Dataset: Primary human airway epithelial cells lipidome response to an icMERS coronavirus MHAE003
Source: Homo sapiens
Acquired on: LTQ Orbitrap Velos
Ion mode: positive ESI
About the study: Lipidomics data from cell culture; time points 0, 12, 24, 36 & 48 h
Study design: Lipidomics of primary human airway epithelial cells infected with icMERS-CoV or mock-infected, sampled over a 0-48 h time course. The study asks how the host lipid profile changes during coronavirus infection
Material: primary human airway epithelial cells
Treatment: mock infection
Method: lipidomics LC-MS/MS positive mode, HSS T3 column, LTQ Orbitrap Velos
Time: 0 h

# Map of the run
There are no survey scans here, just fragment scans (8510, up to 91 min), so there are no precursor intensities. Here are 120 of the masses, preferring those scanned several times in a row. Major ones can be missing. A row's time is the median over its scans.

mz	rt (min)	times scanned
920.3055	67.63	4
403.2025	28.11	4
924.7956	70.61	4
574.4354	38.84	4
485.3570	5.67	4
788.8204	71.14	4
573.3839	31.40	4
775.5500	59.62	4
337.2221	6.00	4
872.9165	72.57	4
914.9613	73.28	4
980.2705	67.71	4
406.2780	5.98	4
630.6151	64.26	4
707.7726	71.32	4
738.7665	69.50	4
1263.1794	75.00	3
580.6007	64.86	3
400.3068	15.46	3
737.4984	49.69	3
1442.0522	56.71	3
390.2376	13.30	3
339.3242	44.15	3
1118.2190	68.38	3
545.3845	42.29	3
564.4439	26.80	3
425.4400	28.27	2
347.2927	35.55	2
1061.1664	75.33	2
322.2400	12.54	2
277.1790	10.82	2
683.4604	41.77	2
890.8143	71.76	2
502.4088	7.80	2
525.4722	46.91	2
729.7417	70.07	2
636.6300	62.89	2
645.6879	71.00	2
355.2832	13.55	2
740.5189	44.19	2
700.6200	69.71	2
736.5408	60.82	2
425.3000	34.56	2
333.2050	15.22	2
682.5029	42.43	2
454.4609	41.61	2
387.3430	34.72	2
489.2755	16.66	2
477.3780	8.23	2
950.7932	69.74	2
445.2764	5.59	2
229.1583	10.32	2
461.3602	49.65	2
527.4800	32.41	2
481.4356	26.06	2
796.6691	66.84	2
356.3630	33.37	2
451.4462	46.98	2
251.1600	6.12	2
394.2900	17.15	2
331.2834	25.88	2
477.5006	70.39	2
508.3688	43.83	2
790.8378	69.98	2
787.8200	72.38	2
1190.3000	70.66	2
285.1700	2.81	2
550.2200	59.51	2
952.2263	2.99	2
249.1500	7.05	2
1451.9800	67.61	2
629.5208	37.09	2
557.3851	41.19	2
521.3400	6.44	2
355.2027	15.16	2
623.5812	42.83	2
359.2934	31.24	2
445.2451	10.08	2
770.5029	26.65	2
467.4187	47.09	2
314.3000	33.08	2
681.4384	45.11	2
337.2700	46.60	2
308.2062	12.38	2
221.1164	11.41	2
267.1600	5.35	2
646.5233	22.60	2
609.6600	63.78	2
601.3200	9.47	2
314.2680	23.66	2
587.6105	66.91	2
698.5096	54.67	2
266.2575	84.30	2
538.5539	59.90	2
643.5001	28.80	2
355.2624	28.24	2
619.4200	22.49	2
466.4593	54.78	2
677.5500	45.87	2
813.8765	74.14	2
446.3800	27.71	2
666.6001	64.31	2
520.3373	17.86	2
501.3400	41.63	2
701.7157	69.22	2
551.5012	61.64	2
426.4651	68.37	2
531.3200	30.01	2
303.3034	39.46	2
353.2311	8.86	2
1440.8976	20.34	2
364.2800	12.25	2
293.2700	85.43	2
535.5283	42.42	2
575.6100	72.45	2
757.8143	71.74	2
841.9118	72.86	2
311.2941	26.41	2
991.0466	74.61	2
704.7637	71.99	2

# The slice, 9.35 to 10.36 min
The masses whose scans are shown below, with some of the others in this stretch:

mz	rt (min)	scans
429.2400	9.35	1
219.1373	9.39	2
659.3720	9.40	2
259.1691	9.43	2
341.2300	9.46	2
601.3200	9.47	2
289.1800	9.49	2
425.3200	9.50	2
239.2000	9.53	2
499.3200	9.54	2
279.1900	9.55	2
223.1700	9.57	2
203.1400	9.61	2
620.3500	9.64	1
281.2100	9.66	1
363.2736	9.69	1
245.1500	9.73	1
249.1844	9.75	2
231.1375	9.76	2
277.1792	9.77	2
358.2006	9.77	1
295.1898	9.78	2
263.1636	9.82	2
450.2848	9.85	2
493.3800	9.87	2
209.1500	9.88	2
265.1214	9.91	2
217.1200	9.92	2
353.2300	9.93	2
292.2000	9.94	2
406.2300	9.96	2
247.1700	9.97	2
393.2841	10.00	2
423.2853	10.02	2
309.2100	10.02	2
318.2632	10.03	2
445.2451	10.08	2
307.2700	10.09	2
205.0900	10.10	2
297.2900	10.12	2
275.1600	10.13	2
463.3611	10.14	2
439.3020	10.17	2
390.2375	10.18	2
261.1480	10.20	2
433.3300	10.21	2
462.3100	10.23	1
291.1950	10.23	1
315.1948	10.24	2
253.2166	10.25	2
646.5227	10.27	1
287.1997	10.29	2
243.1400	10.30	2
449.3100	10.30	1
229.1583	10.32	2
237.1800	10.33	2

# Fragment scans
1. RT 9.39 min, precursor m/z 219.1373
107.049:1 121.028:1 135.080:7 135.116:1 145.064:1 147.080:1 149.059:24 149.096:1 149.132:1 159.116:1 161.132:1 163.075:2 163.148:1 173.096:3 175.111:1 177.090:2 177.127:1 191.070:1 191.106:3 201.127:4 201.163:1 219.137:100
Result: Composition C14H19O2+; not identified further.
Peaks:
219.137 C14H19O2+ (precursor)
201.127 C14H17O+ (loss of H2O)
191.106 C12H15O2+ (loss of C2H4)
177.127 C12H17O+ (loss of C2H2O)
177.090 C11H13O2+ (loss of C3H6)
175.111 C12H15O+ (loss of C2H4O)
173.096 C12H13O+ (loss of C2H6O)
163.075 C10H11O2+ (loss of C4H8)
149.096 C10H13O+ (loss of C4H6O)
149.059 C9H9O2+ (loss of C5H10)
135.080 C9H11O+ (loss of C5H8O)
121.028 C7H5O2+ (loss of C7H14)

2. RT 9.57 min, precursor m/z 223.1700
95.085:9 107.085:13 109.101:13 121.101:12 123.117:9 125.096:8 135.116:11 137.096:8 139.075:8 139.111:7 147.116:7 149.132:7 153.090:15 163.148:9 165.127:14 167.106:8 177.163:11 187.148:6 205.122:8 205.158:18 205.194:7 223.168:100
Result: Likely formula C14H22O2 ([M+H]+, ion C14H23O2+).
Peaks:
223.168 C14H23O2+ (precursor)
205.158 C14H21O+ (loss of H2O)
187.148 C14H19+ (loss of 2 H2O)
177.163 C13H21+ (loss of CH2O2)
167.106 C10H15O2+ (loss of C4H8)
165.127 C11H17O+ (loss of C3H6O)
163.148 C12H19+ (loss of C2H4O2)
153.090 C9H13O2+ (loss of C5H10)
149.132 C11H17+ (loss of C3H6O2)
147.116 C11H15+ (loss of C3H8O2)
139.111 C9H15O+ (loss of C5H8O)
139.075 C8H11O2+ (loss of C6H12)
137.096 C9H13O+ (loss of C5H10O)
135.116 C10H15+ (loss of C4H8O2)
125.096 C8H13O+ (loss of C6H10O)
123.117 C9H15+
121.101 C9H13+
109.101 C8H13+
107.085 C8H11+
95.085 C7H11+

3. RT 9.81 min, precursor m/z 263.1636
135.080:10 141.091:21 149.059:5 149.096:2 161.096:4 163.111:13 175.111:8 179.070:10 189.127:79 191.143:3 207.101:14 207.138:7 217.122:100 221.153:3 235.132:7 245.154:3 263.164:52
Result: Likely formula C16H22O3 ([M+H]+, ion C16H23O3+).
Peaks:
263.164 C16H23O3+ (precursor)
235.132 C14H19O3+ (loss of C2H4)
217.122 C14H17O2+ (loss of C2H6O)
207.138 C13H19O2+ (loss of C3H4O)
207.101 C12H15O3+ (loss of C4H8)
189.127 C13H17O+ (loss of C3H6O2)
179.070 C10H11O3+ (loss of C6H12)
175.111 C12H15O+ (loss of C4H8O2)
163.111 C11H15O+
149.059 C9H9O2+
141.091 C8H13O2+
135.080 C9H11O+

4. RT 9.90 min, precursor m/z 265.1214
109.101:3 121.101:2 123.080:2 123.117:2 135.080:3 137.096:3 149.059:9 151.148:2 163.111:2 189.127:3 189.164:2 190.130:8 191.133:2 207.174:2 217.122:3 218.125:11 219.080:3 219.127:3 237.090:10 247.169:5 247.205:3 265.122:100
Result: Ion formula probably C18H17O2+. Another ion of the same compound would help confirm this.

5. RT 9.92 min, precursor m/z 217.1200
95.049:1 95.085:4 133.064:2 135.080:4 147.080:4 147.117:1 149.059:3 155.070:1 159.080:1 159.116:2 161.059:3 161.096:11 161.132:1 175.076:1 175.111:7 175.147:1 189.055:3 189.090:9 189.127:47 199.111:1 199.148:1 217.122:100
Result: Likely formula C14H16O2 ([M+H]+, ion C14H17O2+).
Peaks:
217.122 C14H17O2+ (precursor)
189.127 C13H17O+ (loss of CO)
189.090 C12H13O2+ (loss of C2H4)
175.111 C12H15O+ (loss of C2H2O)
161.096 C11H13O+ (loss of C3H4O)
161.059 C10H9O2+ (loss of C4H8)
149.059 C9H9O2+ (loss of C5H8)
147.080 C10H11O+ (loss of C4H6O)
135.080 C9H11O+ (loss of C5H6O)
133.064 C9H9O+ (loss of C5H8O)
95.085 C7H11+

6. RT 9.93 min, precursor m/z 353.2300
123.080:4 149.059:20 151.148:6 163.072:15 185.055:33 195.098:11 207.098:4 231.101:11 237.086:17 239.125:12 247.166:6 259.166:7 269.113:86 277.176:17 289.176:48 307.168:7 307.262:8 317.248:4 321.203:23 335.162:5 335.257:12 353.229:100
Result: Mass differences fit CH4O to 321.203. Low-mass fragments fit 151.148 C11H19+.

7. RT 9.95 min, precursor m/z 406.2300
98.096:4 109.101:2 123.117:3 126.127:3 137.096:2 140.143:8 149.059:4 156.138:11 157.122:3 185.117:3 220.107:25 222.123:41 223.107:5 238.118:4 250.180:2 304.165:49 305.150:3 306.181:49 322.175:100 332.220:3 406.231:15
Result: Likely formula C21H31N3O5 ([M+H]+, ion C21H32N3O5+).
Peaks:
406.231 C21H32N3O5+ (precursor)
322.175 C16H24N3O4+ (loss of C5H8O)
306.181 C16H24N3O3+
304.165 C16H22N3O3+
238.118 C11H16N3O3+
223.107 C11H15N2O3+
222.123 C11H16N3O2+
220.107 C11H14N3O2+
156.138 C9H18NO+
140.143 C9H18N+
98.096 C6H12N+

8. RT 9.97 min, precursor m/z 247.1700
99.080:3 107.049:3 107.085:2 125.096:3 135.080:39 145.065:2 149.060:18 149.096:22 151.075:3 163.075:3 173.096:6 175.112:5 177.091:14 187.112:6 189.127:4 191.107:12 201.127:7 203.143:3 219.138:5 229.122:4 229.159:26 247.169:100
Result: Composition C16H23O2+; not identified further.
Peaks:
247.169 C16H23O2+ (precursor)
229.159 C16H21O+ (loss of H2O)
219.138 C14H19O2+ (loss of C2H4)
203.143 C14H19O+ (loss of C2H4O)
201.127 C14H17O+ (loss of C2H6O)
191.107 C12H15O2+ (loss of C4H8)
189.127 C13H17O+ (loss of C3H6O)
187.112 C13H15O+ (loss of C3H8O)
177.091 C11H13O2+ (loss of C5H10)
175.112 C12H15O+ (loss of C4H8O)
173.096 C12H13O+ (loss of C4H10O)
163.075 C10H11O2+ (loss of C6H12)
151.075 C9H11O2+ (loss of C7H12)
149.096 C10H13O+ (loss of C6H10O)
149.060 C9H9O2+ (loss of C7H14)
145.065 C10H9O+
135.080 C9H11O+
125.096 C8H13O+
107.085 C8H11+
107.049 C7H7O+
99.080 C6H11O+

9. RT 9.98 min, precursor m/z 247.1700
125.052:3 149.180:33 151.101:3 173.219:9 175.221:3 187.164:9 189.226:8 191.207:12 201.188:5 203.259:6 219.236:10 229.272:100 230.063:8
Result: Composition C16H23O2+; not identified further. This scan alone may not settle the call. Some main peaks are unassigned, so the spectrum may be mixed.

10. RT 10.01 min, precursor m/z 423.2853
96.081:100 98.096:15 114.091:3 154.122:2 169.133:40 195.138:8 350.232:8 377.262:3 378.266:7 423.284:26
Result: Low-mass fragments fit 98.096 C6H12N+, 96.081 C6H10N+. Candidate ion formulas, none certain: C23H39N2O5+ 0.23.

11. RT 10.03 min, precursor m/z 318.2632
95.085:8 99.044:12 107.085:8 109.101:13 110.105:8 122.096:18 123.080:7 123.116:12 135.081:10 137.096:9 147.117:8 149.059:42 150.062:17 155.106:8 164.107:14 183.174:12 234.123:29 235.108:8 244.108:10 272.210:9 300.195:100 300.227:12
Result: Low-mass fragments fit 109.101 C8H13+, 107.085 C8H11+, 95.085 C7H11+.

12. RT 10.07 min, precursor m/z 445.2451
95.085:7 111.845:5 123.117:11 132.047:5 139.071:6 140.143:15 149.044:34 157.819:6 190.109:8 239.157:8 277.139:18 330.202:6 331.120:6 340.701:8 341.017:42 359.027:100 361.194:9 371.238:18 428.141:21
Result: Reads as siloxane background ion. This scan alone may not settle the call.

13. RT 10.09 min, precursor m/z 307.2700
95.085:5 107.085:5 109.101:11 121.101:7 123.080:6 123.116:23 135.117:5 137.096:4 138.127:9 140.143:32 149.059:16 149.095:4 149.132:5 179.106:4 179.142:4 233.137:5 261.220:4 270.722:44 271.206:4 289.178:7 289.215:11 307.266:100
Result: Low-mass fragments fit 140.143 C9H18N+, 107.085 C8H11+, 95.085 C7H11+.

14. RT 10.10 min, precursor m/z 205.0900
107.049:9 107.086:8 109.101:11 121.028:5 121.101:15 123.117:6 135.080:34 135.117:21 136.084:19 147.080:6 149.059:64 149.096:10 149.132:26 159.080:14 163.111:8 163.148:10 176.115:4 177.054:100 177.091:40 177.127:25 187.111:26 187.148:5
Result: Low-mass fragments fit 123.117 C9H15+, 109.101 C8H13+.

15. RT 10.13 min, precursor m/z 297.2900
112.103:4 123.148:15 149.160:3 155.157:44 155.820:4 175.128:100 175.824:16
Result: Composition C18H37N2O+; not identified further. This scan alone may not settle the call. Some main peaks are unassigned, so the spectrum may be mixed.

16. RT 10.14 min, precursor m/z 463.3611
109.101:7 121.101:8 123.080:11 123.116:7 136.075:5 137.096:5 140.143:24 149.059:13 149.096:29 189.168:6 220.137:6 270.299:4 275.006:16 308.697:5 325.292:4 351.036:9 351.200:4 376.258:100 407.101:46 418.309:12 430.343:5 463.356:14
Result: Low-mass fragments fit 140.143 C9H18N+, 123.116 C9H15+, 121.101 C9H13+, 109.101 C8H13+.

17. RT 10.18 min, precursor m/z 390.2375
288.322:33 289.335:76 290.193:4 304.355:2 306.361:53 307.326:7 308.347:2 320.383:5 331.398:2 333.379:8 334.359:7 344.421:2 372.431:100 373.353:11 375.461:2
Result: Composition C21H32N3O4+; not identified further. This scan alone may not settle the call. Some main peaks are unassigned, so the spectrum may be mixed.

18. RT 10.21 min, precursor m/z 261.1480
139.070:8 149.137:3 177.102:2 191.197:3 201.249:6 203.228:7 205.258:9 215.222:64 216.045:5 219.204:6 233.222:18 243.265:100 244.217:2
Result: Composition C16H21O3+; not identified further. This scan alone may not settle the call. Some main peaks are unassigned, so the spectrum may be mixed.

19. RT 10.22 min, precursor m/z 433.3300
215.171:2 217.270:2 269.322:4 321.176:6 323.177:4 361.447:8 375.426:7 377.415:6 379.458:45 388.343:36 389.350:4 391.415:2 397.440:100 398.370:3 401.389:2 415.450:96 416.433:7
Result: Composition C27H45O4+; not identified further. This scan alone may not settle the call. Some main peaks are unassigned, so the spectrum may be mixed.

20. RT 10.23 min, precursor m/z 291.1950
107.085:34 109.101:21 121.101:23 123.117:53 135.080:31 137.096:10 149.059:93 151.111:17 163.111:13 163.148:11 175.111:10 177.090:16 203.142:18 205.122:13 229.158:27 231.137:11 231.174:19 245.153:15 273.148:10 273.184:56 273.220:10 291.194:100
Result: Composition C18H27O3+; not identified further.
Peaks:
291.194 C18H27O3+ (precursor)
273.184 C18H25O2+ (loss of H2O)
245.153 C16H21O2+ (loss of C2H6O)
231.174 C16H23O+ (loss of C2H4O2)
231.137 C15H19O2+ (loss of C3H8O)
229.158 C16H21O+ (loss of C2H6O2)
205.122 C13H17O2+ (loss of C5H10O)
203.142 C14H19O+ (loss of C4H8O2)
177.090 C11H13O2+
175.111 C12H15O+
163.148 C12H19+
163.111 C11H15O+
151.111 C10H15O+
149.059 C9H9O2+
137.096 C9H13O+
135.080 C9H11O+
123.117 C9H15+
121.101 C9H13+
109.101 C8H13+
107.085 C8H11+

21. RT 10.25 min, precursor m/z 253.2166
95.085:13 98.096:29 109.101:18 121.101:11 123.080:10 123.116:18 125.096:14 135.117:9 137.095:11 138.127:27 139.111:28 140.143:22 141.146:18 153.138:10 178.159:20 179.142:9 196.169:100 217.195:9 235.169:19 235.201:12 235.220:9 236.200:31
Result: Low-mass fragments fit 135.117 C10H15+, 123.116 C9H15+, 121.101 C9H13+, 109.101 C8H13+, 95.085 C7H11+.

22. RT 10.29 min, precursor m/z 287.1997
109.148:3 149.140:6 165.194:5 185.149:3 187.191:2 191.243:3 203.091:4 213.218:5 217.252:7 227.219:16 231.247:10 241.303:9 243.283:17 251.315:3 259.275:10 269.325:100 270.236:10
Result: Composition C19H27O2+; not identified further. This scan alone may not settle the call. Some main peaks are unassigned, so the spectrum may be mixed.

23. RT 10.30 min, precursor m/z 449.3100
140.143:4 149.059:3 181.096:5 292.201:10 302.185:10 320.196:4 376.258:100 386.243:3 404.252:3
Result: Candidate ion formulas, none certain: C24H41N4O4+ 0.18.

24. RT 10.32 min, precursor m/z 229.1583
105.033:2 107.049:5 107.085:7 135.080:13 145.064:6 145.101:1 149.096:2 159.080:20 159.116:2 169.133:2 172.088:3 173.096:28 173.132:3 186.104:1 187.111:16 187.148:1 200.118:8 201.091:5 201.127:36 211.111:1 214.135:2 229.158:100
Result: Composition C16H21O+; not identified further.
Peaks:
229.158 C16H21O+ (precursor)
201.127 C14H17O+ (loss of C2H4)
200.118 C14H16O+•
187.111 C13H15O+ (loss of C3H6)
173.132 C13H17+ (loss of C3H4O)
173.096 C12H13O+ (loss of C4H8)
159.116 C12H15+ (loss of C4H6O)
159.080 C11H11O+ (loss of C5H10)
149.096 C10H13O+ (loss of C6H8)
145.101 C11H13+ (loss of C5H8O)
145.064 C10H9O+ (loss of C6H12)
135.080 C9H11O+ (loss of C7H10)
107.085 C8H11+
107.049 C7H7O+
105.033 C7H5O+

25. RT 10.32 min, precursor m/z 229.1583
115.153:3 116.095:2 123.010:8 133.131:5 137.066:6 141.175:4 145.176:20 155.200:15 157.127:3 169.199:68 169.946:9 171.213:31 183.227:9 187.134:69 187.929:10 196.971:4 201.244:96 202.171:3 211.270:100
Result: Composition C16H21O+; not identified further. This scan alone may not settle the call. Some main peaks are unassigned, so the spectrum may be mixed.

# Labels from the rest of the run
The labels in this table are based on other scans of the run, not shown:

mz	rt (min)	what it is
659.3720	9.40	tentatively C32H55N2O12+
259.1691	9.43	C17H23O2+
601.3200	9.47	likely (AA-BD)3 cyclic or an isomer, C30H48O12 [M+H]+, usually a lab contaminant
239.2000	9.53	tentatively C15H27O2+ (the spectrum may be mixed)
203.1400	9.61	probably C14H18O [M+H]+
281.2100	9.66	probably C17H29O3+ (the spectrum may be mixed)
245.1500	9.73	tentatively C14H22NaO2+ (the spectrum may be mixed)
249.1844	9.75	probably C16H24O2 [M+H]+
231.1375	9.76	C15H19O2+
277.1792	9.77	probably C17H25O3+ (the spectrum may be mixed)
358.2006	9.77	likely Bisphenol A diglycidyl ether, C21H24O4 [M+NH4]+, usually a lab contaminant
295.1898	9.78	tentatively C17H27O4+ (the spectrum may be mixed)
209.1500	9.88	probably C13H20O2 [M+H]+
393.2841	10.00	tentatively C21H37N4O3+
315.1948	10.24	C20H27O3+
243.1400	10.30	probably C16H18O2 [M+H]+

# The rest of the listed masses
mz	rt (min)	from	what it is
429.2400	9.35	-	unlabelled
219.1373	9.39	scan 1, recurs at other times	C14H19O2+ (perhaps background, or a peak's tail)
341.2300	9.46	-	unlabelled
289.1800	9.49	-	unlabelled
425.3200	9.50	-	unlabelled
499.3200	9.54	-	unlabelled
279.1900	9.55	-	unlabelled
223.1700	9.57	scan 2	probably C14H22O2 [M+H]+
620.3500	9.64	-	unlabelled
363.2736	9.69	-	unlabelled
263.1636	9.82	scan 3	probably C16H22O3 [M+H]+
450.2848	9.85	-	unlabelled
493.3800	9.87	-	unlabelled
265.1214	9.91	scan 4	tentatively C18H17O2+
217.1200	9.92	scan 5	probably C14H16O2 [M+H]+
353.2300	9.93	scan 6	unlabelled
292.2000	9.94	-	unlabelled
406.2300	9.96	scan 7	probably C21H31N3O5 [M+H]+
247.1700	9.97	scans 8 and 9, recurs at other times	C16H23O2+ (perhaps background, or a peak's tail)
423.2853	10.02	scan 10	unlabelled
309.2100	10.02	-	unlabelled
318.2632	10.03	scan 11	unlabelled
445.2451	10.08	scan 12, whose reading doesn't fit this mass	unlabelled
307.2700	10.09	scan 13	unlabelled
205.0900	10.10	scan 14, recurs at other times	unlabelled (perhaps background, or a peak's tail)
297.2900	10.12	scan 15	probably C18H37N2O+ (the spectrum may be mixed)
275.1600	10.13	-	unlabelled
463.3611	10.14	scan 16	unlabelled
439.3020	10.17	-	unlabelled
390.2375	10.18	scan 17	probably C21H32N3O4+ (the spectrum may be mixed)
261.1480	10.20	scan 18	probably C16H21O3+ (the spectrum may be mixed)
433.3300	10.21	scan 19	probably C27H45O4+ (the spectrum may be mixed)
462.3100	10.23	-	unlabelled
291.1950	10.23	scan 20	C18H27O3+
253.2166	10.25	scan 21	unlabelled
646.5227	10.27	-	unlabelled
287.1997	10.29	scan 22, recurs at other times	probably C19H27O2+ (the spectrum may be mixed) (perhaps background, or a peak's tail)
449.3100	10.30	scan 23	unlabelled
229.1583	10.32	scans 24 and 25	C16H21O+
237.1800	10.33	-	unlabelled